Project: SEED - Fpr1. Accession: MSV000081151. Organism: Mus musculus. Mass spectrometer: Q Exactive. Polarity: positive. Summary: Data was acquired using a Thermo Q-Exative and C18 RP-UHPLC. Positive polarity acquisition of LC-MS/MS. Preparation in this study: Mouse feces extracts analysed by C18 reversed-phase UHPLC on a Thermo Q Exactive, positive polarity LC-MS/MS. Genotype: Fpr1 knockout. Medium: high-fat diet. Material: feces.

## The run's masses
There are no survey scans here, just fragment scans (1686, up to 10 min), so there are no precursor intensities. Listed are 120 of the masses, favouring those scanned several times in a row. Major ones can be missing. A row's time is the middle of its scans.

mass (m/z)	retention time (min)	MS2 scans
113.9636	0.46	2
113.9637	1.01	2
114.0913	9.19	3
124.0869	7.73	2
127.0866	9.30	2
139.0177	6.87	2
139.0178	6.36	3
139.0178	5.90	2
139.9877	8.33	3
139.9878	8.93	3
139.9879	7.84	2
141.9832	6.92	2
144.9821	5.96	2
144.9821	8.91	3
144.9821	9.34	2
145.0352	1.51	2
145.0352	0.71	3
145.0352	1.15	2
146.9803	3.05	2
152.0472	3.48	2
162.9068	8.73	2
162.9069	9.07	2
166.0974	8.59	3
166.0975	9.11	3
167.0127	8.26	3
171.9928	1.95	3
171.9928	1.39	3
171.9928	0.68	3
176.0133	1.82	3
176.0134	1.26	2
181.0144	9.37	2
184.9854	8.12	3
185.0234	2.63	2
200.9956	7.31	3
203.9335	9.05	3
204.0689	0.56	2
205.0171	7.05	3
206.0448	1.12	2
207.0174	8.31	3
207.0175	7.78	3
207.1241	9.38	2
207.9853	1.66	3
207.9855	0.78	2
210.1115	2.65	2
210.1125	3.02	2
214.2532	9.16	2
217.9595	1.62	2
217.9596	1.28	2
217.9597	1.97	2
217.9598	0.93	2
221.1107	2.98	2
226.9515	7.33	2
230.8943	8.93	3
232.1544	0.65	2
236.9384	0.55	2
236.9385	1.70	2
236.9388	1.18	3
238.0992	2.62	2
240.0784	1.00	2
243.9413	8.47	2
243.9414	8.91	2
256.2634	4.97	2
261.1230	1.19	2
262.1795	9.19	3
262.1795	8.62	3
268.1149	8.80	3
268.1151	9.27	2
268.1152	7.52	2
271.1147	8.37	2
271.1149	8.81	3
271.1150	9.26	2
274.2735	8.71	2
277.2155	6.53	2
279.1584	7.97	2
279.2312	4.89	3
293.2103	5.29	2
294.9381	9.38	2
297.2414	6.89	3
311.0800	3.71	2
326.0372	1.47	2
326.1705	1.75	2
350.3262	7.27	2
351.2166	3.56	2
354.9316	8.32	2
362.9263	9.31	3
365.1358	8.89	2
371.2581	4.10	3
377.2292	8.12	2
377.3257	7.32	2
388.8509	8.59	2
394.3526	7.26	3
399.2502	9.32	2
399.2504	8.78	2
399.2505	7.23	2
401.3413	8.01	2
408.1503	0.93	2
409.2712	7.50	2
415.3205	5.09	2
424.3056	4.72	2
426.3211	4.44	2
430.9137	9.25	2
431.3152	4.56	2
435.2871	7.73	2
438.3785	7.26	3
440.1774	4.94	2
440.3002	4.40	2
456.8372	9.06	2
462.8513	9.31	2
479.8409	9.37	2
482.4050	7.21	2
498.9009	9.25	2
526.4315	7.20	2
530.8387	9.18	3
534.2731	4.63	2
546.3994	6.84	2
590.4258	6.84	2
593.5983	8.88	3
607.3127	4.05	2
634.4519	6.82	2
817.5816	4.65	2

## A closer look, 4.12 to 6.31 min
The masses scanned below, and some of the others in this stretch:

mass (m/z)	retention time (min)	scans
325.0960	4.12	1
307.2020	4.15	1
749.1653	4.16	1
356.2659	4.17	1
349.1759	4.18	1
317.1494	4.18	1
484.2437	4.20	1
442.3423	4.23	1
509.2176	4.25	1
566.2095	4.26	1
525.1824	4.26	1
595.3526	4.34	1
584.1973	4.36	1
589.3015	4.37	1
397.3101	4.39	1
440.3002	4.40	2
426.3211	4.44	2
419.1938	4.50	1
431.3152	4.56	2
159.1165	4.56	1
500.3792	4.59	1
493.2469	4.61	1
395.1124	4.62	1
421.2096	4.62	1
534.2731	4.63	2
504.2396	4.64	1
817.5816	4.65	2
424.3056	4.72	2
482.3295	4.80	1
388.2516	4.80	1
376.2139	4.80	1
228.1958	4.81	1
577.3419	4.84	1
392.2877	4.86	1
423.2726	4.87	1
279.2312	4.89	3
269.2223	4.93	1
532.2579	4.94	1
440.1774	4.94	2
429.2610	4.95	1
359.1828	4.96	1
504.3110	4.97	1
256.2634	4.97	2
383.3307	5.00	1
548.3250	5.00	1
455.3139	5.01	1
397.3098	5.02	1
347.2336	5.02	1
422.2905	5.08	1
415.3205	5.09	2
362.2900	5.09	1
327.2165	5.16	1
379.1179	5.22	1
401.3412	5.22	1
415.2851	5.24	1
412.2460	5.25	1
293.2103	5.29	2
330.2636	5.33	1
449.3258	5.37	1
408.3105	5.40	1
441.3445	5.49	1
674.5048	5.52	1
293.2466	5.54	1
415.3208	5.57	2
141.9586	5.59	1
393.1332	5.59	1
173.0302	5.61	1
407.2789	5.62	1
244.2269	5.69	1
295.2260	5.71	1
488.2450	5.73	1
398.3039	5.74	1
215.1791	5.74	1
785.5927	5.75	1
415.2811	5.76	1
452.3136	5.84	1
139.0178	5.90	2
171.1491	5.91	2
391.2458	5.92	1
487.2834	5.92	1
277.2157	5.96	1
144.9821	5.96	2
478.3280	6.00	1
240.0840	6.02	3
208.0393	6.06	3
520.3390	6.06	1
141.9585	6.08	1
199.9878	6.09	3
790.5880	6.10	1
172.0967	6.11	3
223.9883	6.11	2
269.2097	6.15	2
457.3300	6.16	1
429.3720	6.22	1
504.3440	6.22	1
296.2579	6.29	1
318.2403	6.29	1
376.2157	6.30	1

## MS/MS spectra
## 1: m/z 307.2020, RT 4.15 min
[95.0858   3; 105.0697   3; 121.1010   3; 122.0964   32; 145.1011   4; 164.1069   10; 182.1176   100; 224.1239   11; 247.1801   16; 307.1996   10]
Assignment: Best ion formula, uncertain: C17H27N2O3+. Confidence 0.51.
Assigned peaks: 122.0964 = C8H12N+; 164.1069 = C10H14NO+; 182.1176 = C10H16NO2+; 247.1801 = C15H23N2O+ (loss of C2H4O2); 307.1996 = C17H27N2O3+ precursor

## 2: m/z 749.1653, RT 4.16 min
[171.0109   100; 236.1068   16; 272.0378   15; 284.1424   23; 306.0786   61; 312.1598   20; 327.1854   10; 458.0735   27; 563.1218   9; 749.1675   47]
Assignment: Neutral formula C37H36N2O9S3 ([M+H]+); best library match Acid Blue 9, SMILES CCN(Cc1cccc(S(=O)(=O)[O-])c1)c1ccc(C(=C2C=CC(=[N+](CC)Cc3cccc(S(=O)(=O)O)c3)C=C2)c2ccccc2S(=O)(=O)O)cc1.
Assigned peaks: 171.0109 = C7H7O3S+; 236.1068 = C16H14NO+; 272.0378 = C14H10NO3S+; 284.1424 = C21H18N+; 306.0786 = C15H16NO4S+; 312.1598 = C19H22NO3+; 327.1854 = C23H23N2+; 458.0735 = C22H20NO6S2+; 749.1675 = C37H37N2O9S3+ precursor

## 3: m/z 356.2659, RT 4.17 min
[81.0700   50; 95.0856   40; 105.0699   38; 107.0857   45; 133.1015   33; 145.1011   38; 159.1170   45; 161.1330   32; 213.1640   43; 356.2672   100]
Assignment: Best ion formula, uncertain: C24H35O2+. What was isolated is the M+1 isotope of that ion. Confidence 0.83.

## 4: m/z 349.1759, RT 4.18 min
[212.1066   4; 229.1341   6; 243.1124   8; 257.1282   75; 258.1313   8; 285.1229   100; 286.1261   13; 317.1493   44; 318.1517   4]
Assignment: Likely formula C18H24N2O5 ([M+H]+, ion C18H25N2O5+). Confidence 0.94.
Assigned peaks: 229.1341 = C14H17N2O+; 243.1124 = C14H15N2O2+; 257.1282 = C15H17N2O2+ (loss of C3H8O3); 285.1229 = C16H17N2O3+; 317.1493 = C17H21N2O4+ (loss of CH4O)

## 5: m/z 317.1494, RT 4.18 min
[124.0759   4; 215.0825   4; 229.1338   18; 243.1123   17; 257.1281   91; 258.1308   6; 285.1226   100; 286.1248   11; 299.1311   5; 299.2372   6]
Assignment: Composition C17H21N2O4+; not identified further. Confidence 0.99.
Assigned peaks: 229.1338 = C14H17N2O+ (loss of C3H4O3); 243.1123 = C14H15N2O2+ (loss of C3H6O2); 257.1281 = C15H17N2O2+ (loss of C2H4O2); 285.1226 = C16H17N2O3+ (loss of CH4O)

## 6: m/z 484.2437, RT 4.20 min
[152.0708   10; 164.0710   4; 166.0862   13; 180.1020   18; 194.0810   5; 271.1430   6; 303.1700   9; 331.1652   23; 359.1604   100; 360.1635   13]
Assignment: Likely formula C26H33N3O6 ([M+H]+, ion C26H34N3O6+). Confidence 0.94.
Assigned peaks: 152.0708 = C8H10NO2+; 164.0710 = C9H10NO2+; 166.0862 = C9H12NO2+; 180.1020 = C10H14NO2+; 194.0810 = C10H12NO3+; 271.1430 = C16H19N2O2+; 303.1700 = C17H23N2O3+; 331.1652 = C18H23N2O4+; 359.1604 = C19H23N2O5+

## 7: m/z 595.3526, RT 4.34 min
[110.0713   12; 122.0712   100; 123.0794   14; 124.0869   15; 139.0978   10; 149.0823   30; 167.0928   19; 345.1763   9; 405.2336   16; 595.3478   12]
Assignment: Low-mass fragments fit 167.0928 C7H11N4O+, 149.0823 C7H9N4+, 139.0978 C6H11N4+, 124.0869 C6H10N3+, 122.0712 C6H8N3+, 110.0713 C5H8N3+.

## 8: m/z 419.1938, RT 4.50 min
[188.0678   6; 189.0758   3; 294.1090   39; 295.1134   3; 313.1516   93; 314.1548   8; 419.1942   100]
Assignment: Best ion formula, uncertain: C23H28N2NaO4+. Confidence 0.64.
Assigned peaks: 188.0678 = C9H11NNaO2+; 294.1090 = C16H17NNaO3+; 313.1516 = C16H22N2NaO3+; 419.1942 = C23H28N2NaO4+ precursor

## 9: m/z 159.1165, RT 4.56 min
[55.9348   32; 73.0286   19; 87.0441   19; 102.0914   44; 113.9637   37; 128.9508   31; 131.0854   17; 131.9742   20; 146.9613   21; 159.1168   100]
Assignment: Composition C12H15+; not identified further. A better scan would help confirm this. Much of the strong signal is not assigned to this ion.

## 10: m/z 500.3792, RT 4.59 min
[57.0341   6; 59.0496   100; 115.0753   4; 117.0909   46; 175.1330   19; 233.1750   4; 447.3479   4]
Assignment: Likely PPG (8), CC(O)COC(C)COC(C)COC(C)COC(C)COC(C)COC(C)COC(C)CO (C24H50O9, [M+NH4]+). Confidence 0.72. Class: Organooxygen compounds.
Candidates for C24H50O9 [M+NH4]+, with the chance of each: PPG (8), CC(O)COC(C)COC(C)COC(C)COC(C)COC(C)COC(C)COC(C)CO, p=0.72; CC(O)COC(C)COC(C)COC(C)COCC(C)OCC(C)OCC(C)OCC(C)O, p=0.06; other, p=0.22
Assigned peaks: 57.0341 = C3H5O+; 59.0496 = C3H7O+; 115.0753 = C6H11O2+; 117.0909 = C6H13O2+; 175.1330 = C9H19O3+; 233.1750 = C12H25O4+

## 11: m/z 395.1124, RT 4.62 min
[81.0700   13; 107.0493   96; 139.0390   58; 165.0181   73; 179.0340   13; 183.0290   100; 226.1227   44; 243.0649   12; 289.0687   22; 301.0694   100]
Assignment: Likely formula C22H18O7 ([M+H]+, ion C22H19O7+). Confidence 0.95.
Candidates for C22H18O7 [M+H]+, with the chance of each: O=C1c2c(O)cc(O)c(Cc3ccccc3O)c2OC(c2ccc(O)cc2)C1O (in silico), p=0.11; Gericudranin E, O=C1c2c(cc(O)c(Cc3ccc(O)cc3)c2O)OC(c2ccc(O)cc2)C1O, p=0.04; O=C1c2c(cc(O)c(Cc3ccccc3O)c2O)OC(c2ccc(O)cc2)C1O (in silico), p=0.03; other, p=0.82
Assigned peaks: 81.0700 = C6H9+; 107.0493 = C7H7O+; 139.0390 = C7H7O3+; 165.0181 = C8H5O4+; 179.0340 = C9H7O4+; 183.0290 = C8H7O5+; 243.0649 = C14H11O4+; 301.0694 = C16H13O6+ (loss of C6H6O)

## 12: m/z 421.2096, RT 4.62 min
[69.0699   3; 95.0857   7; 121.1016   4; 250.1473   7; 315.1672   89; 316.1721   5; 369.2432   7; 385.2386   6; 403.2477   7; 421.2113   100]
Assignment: Best ion formula, uncertain: C23H30N2NaO4+. Confidence 0.68.
Assigned peaks: 95.0857 = C7H11+; 121.1016 = C9H13+; 315.1672 = C16H24N2NaO3+; 421.2113 = C23H30N2NaO4+ precursor

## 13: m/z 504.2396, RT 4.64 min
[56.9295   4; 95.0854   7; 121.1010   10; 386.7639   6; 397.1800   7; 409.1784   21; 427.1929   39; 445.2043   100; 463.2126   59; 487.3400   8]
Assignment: Low-mass fragments fit 121.1010 C9H13+, 95.0854 C7H11+.

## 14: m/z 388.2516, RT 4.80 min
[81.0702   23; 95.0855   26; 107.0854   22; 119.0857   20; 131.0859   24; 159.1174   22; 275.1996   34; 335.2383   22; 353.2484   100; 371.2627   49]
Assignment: Best ion formula, uncertain: C20H38NO4S+. A better scan would help confirm this. Confidence 0.76.
Assigned peaks: 81.0702 = C6H9+; 95.0855 = C7H11+; 107.0854 = C8H11+; 119.0857 = C9H11+; 131.0859 = C10H11+; 159.1174 = C12H15+; 275.1996 = C18H27O2+

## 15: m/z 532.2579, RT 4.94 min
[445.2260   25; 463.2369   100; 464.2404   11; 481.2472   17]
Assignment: Formula candidates: C25H42NO9S+, score 0.35.

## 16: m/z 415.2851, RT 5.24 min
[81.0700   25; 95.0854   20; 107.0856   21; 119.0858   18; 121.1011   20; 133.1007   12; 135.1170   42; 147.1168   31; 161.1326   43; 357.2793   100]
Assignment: Formula candidates: C26H39O4+, score 0.60. Assuming C26H39O4+: peaks explained: 357.2793 C24H37O2+, 161.1326 C12H17+, 147.1168 C11H15+, 135.1170 C10H15+, 133.1007 C10H13+, 121.1011 C9H13+, 119.0858 C9H11+, 107.0856 C8H11+, 95.0854 C7H11+, 81.0700 C6H9+.

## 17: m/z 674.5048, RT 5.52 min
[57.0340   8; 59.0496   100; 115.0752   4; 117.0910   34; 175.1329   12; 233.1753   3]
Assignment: Likely PPG (11), CC(O)COC(C)COC(C)COC(C)COC(C)COC(C)COC(C)COC(C)COC(C)COC(C)COC(C)CO (C33H68O12, [M+NH4]+). Confidence 0.85.
Candidates for C33H68O12 [M+NH4]+, with the chance of each: PPG (11), CC(O)COC(C)COC(C)COC(C)COC(C)COC(C)COC(C)COC(C)COC(C)COC(C)COC(C)CO, p=0.85; other, p=0.15
Assigned peaks: 57.0340 = C3H5O+; 59.0496 = C3H7O+; 115.0752 = C6H11O2+; 117.0910 = C6H13O2+; 175.1329 = C9H19O3+

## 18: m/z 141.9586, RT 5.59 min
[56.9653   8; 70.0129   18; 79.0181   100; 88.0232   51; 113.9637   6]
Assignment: Likely inorganic or metal-containing ion. A better scan would help confirm this. Confidence 0.78.

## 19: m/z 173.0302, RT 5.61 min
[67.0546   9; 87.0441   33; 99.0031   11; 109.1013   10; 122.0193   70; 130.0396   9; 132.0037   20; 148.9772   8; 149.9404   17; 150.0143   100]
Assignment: Unknown.

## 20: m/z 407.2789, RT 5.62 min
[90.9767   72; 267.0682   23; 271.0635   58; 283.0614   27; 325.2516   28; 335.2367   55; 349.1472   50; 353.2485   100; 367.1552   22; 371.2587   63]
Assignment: Likely formula C24H38O5 ([M+H]+, ion C24H39O5+).

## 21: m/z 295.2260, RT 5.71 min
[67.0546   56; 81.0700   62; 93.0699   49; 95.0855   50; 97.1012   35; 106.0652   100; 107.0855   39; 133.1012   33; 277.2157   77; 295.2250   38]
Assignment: Composition C18H31O3+; not identified further. Confidence 1.00.
Assigned peaks: 67.0546 = C5H7+; 81.0700 = C6H9+; 93.0699 = C7H9+; 95.0855 = C7H11+; 97.1012 = C7H13+; 107.0855 = C8H11+; 133.1012 = C10H13+; 277.2157 = C18H29O2+ (loss of H2O); 295.2250 = C18H31O3+ precursor

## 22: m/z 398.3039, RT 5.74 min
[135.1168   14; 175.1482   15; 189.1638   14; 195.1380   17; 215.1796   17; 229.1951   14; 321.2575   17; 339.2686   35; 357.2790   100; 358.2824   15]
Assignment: Best ion formula, uncertain: C26H40NO2+. Confidence 0.65.
Candidates for C26H43NO4 [M+H-2H2O]+, with the chance of each: CC(=O)NC1CC2CC(O)CCC2(C)C2CCC3(C)C(C(C)CCC(=O)O)CCC3C12, p=0.10; CC(=O)NC1CCC2(C)C(C1)CC(O)C1C2CCC2(C)C(C(C)CCC(=O)O)CCC12 (in silico), p=0.07; other, p=0.83
Assigned peaks: 135.1168 = C10H15+; 175.1482 = C13H19+; 189.1638 = C14H21+; 195.1380 = C12H19O2+; 215.1796 = C16H23+; 229.1951 = C17H25+; 321.2575 = C24H33+ (loss of C2H7NO2); 339.2686 = C24H35O+ (loss of C2H5NO); 357.2790 = C24H37O2+ (loss of C2H3N)

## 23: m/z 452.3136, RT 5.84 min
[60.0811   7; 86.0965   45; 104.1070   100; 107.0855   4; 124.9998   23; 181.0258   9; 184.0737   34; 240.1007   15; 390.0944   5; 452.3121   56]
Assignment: Likely formula C22H46NO6P ([M+H]+, ion C22H47NO6P+). Confidence 0.96.
Assigned peaks: 60.0811 = C3H10N+; 86.0965 = C5H12N+; 104.1070 = C5H14NO+; 107.0855 = C8H11+; 124.9998 = C2H6O4P+; 181.0258 = C5H10O5P+; 184.0737 = C5H15NO4P+; 452.3121 = C22H47NO6P+ precursor

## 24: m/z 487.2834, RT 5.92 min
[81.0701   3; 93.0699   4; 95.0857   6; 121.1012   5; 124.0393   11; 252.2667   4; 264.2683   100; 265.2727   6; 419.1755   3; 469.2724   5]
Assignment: Formula candidates: C24H43N2O6S+, score 0.83. If right, neutral C24H42N2O6S, [M+H]+. Assuming C24H43N2O6S+: fragment formulas: 469.2724 C24H41N2O5S+, 264.2683 C18H34N+, 124.0393 C6H6NO2+, 121.1012 C9H13+, 95.0857 C7H11+.

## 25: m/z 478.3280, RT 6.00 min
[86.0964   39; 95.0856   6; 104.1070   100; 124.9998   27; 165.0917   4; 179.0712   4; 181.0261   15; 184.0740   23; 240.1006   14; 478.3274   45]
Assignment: Likely formula C24H48NO6P ([M+H]+, ion C24H49NO6P+). Confidence 0.92.
Assigned peaks: 86.0964 = C5H12N+; 95.0856 = C7H11+; 104.1070 = C5H14NO+; 124.9998 = C2H6O4P+; 165.0917 = C10H13O2+; 181.0261 = C5H10O5P+; 184.0740 = C5H15NO4P+; 240.1006 = C8H19NO5P+; 478.3274 = C24H49NO6P+ precursor

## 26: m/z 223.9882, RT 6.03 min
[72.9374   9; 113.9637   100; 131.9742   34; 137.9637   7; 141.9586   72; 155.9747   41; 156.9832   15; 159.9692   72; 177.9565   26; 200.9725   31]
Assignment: Likely inorganic or metal-containing ion. Confidence 0.80.

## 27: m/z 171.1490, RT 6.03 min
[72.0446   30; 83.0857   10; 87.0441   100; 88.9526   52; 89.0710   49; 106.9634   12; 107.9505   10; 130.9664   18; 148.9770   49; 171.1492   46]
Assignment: Likely formula C9H18N2O ([M+H]+, ion C9H19N2O+). Much of the strong signal is not assigned to this ion.

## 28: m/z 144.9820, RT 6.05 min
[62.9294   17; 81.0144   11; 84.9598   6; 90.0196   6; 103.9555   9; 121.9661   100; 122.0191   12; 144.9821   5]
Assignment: Likely inorganic or metal-containing ion. A better scan would help confirm this. Confidence 0.78.

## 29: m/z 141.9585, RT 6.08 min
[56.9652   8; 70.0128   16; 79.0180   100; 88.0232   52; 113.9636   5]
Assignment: Likely inorganic or metal-containing ion. A better scan would help confirm this. Confidence 0.78.

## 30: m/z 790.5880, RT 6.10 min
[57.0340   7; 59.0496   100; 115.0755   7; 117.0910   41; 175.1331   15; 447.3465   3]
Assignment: Likely CC(O)COC(C)COC(C)COC(C)COC(C)COC(C)COC(C)COC(C)COC(C)COC(C)COC(C)COC(C)COC(C)CO (C39H80O14, [M+NH4]+). Confidence 0.77.
Candidates for C39H80O14 [M+NH4]+, with the chance of each: CC(O)COC(C)COC(C)COC(C)COC(C)COC(C)COC(C)COC(C)COC(C)COC(C)COC(C)COC(C)COC(C)CO, p=0.77; other, p=0.23
Assigned peaks: 57.0340 = C3H5O+; 59.0496 = C3H7O+; 115.0755 = C6H11O2+; 117.0910 = C6H13O2+; 175.1331 = C9H19O3+

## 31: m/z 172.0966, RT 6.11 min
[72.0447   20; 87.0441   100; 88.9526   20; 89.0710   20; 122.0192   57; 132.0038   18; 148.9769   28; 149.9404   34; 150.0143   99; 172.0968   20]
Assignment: Best ion formula, uncertain: C8H14NO3+. Much of the strong signal is not assigned to this ion.

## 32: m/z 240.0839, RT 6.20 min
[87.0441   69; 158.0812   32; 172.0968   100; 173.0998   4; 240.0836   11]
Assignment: Likely formula C9H15NO5 ([M+Na]+, ion C9H15NNaO5+). This ion alone may not settle the call. Confidence 0.82.
Assigned peaks: 87.0441 = C4H7O2+; 158.0812 = C7H12NO3+ (loss of C2H3NaO2); 172.0968 = C8H14NO3+ (loss of CHNaO2); 240.0836 = C9H15NNaO5+ precursor

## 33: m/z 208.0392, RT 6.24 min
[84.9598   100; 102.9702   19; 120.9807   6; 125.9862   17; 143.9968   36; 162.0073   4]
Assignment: Reads as calcium adduct ion (CaC7H10N3O2+). Confidence 0.80.

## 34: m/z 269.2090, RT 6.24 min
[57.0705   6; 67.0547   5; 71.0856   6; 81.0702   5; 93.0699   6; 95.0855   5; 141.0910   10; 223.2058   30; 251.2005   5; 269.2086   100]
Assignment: Low-mass fragments fit 71.0856 C5H11+, 67.0547 C5H7+, 57.0705 C4H9+.

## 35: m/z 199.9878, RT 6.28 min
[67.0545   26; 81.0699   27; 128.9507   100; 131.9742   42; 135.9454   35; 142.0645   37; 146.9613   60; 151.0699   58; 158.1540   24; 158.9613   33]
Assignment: Likely inorganic or metal-containing ion. Confidence 0.80.

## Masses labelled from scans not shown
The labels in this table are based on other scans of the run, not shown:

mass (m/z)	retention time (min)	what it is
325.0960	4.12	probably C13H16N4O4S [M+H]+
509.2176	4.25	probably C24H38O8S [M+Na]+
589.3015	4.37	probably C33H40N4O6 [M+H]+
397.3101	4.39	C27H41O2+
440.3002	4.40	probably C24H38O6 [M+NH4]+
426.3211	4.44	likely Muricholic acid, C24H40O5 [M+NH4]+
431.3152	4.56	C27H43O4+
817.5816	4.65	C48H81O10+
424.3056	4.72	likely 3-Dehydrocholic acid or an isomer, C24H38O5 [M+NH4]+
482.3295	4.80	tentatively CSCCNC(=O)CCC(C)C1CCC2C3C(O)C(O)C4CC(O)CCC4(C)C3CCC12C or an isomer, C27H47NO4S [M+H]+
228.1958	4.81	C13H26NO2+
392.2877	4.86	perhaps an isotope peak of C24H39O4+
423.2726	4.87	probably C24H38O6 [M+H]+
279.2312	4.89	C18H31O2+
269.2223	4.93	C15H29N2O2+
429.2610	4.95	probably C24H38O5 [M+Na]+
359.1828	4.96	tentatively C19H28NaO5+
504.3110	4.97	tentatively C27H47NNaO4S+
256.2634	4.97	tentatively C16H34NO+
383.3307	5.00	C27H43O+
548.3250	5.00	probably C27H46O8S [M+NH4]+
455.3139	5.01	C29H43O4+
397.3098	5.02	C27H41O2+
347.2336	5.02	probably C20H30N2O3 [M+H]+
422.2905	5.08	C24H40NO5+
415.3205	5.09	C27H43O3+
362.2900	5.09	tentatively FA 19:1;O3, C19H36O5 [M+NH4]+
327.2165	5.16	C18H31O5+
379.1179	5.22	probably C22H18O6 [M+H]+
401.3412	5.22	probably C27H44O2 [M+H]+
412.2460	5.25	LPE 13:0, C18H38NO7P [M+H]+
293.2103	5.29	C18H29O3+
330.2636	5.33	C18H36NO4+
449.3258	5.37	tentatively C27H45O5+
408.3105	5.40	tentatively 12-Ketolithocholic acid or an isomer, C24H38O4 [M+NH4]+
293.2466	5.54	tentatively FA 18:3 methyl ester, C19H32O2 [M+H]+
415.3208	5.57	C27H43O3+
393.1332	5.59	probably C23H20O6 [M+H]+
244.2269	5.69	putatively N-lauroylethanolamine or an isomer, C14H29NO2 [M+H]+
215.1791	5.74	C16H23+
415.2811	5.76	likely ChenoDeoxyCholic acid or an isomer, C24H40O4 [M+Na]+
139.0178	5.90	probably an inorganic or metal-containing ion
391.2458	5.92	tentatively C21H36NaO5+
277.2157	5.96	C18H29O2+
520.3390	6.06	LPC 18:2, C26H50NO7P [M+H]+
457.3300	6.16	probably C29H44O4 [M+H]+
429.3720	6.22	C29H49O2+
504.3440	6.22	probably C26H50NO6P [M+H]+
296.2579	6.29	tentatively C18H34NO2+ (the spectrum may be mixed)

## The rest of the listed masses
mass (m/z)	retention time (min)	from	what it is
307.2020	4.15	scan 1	tentatively C17H27N2O3+
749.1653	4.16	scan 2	putatively Acid Blue 9, C37H36N2O9S3 [M+H]+, usually a lab contaminant
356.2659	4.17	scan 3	perhaps an isotope peak of C24H35O2+
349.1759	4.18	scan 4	probably C18H24N2O5 [M+H]+
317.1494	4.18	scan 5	C17H21N2O4+
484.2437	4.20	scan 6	probably C26H33N3O6 [M+H]+
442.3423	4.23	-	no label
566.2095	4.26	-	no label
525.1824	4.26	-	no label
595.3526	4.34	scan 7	no label
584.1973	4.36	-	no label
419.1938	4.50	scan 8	tentatively C23H28N2NaO4+
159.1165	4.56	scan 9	probably C12H15+ (the spectrum may be mixed)
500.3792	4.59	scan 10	likely PPG (8), C24H50O9 [M+NH4]+, usually a lab contaminant
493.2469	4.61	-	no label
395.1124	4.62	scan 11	probably C22H18O7 [M+H]+
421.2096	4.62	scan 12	tentatively C23H30N2NaO4+
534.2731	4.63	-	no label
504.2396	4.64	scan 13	no label
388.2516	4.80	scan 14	tentatively C20H38NO4S+
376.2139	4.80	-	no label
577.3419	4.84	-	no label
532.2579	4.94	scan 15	no label
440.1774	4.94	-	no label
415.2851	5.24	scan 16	no label
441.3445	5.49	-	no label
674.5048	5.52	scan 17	likely PPG (11), C33H68O12 [M+NH4]+, usually a lab contaminant
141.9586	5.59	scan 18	probably an inorganic or metal-containing ion
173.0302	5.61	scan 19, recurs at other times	no label (perhaps background, or a peak's tail)
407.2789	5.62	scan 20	probably C24H38O5 [M+H]+
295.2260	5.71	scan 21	C18H31O3+
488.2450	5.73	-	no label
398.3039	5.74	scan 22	tentatively C26H40NO2+
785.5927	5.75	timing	probably [2M+H]+ of the molecule that gives 415.2811 (likely ChenoDeoxyCholic acid or an isomer)
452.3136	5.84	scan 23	probably C22H46NO6P [M+H]+
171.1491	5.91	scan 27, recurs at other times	probably C9H18N2O [M+H]+ (the spectrum may be mixed) (perhaps background, or a peak's tail)
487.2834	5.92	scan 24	no label
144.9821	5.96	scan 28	probably an inorganic or metal-containing ion
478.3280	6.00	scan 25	probably C24H48NO6P [M+H]+
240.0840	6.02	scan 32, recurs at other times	probably C9H15NO5 [M+Na]+ (perhaps background, or a peak's tail)
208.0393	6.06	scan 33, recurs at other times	probably a calcium adduct ion (perhaps background, or a peak's tail)
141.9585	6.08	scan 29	probably an inorganic or metal-containing ion
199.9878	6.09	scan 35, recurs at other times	probably an inorganic or metal-containing ion (perhaps background, or a peak's tail)
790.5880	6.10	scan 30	likely CC(O)COC(C)COC(C)COC(C)COC(C)COC(C)COC(C)COC(C)COC(C)COC(C)COC(C)COC(C)COC(C)CO, C39H80O14 [M+NH4]+, usually a lab contaminant
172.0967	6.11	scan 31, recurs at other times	tentatively C8H14NO3+ (the spectrum may be mixed) (perhaps background, or a peak's tail)
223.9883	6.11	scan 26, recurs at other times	probably an inorganic or metal-containing ion (perhaps background, or a peak's tail)
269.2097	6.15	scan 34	no label
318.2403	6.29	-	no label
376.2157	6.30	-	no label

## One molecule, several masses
- At 5.76 min, 2 masses probably come from one molecule, likely ChenoDeoxyCholic acid or an isomer (C24H40O4): 415.2811 [M+Na]+ and 785.5927 [2M+H]+.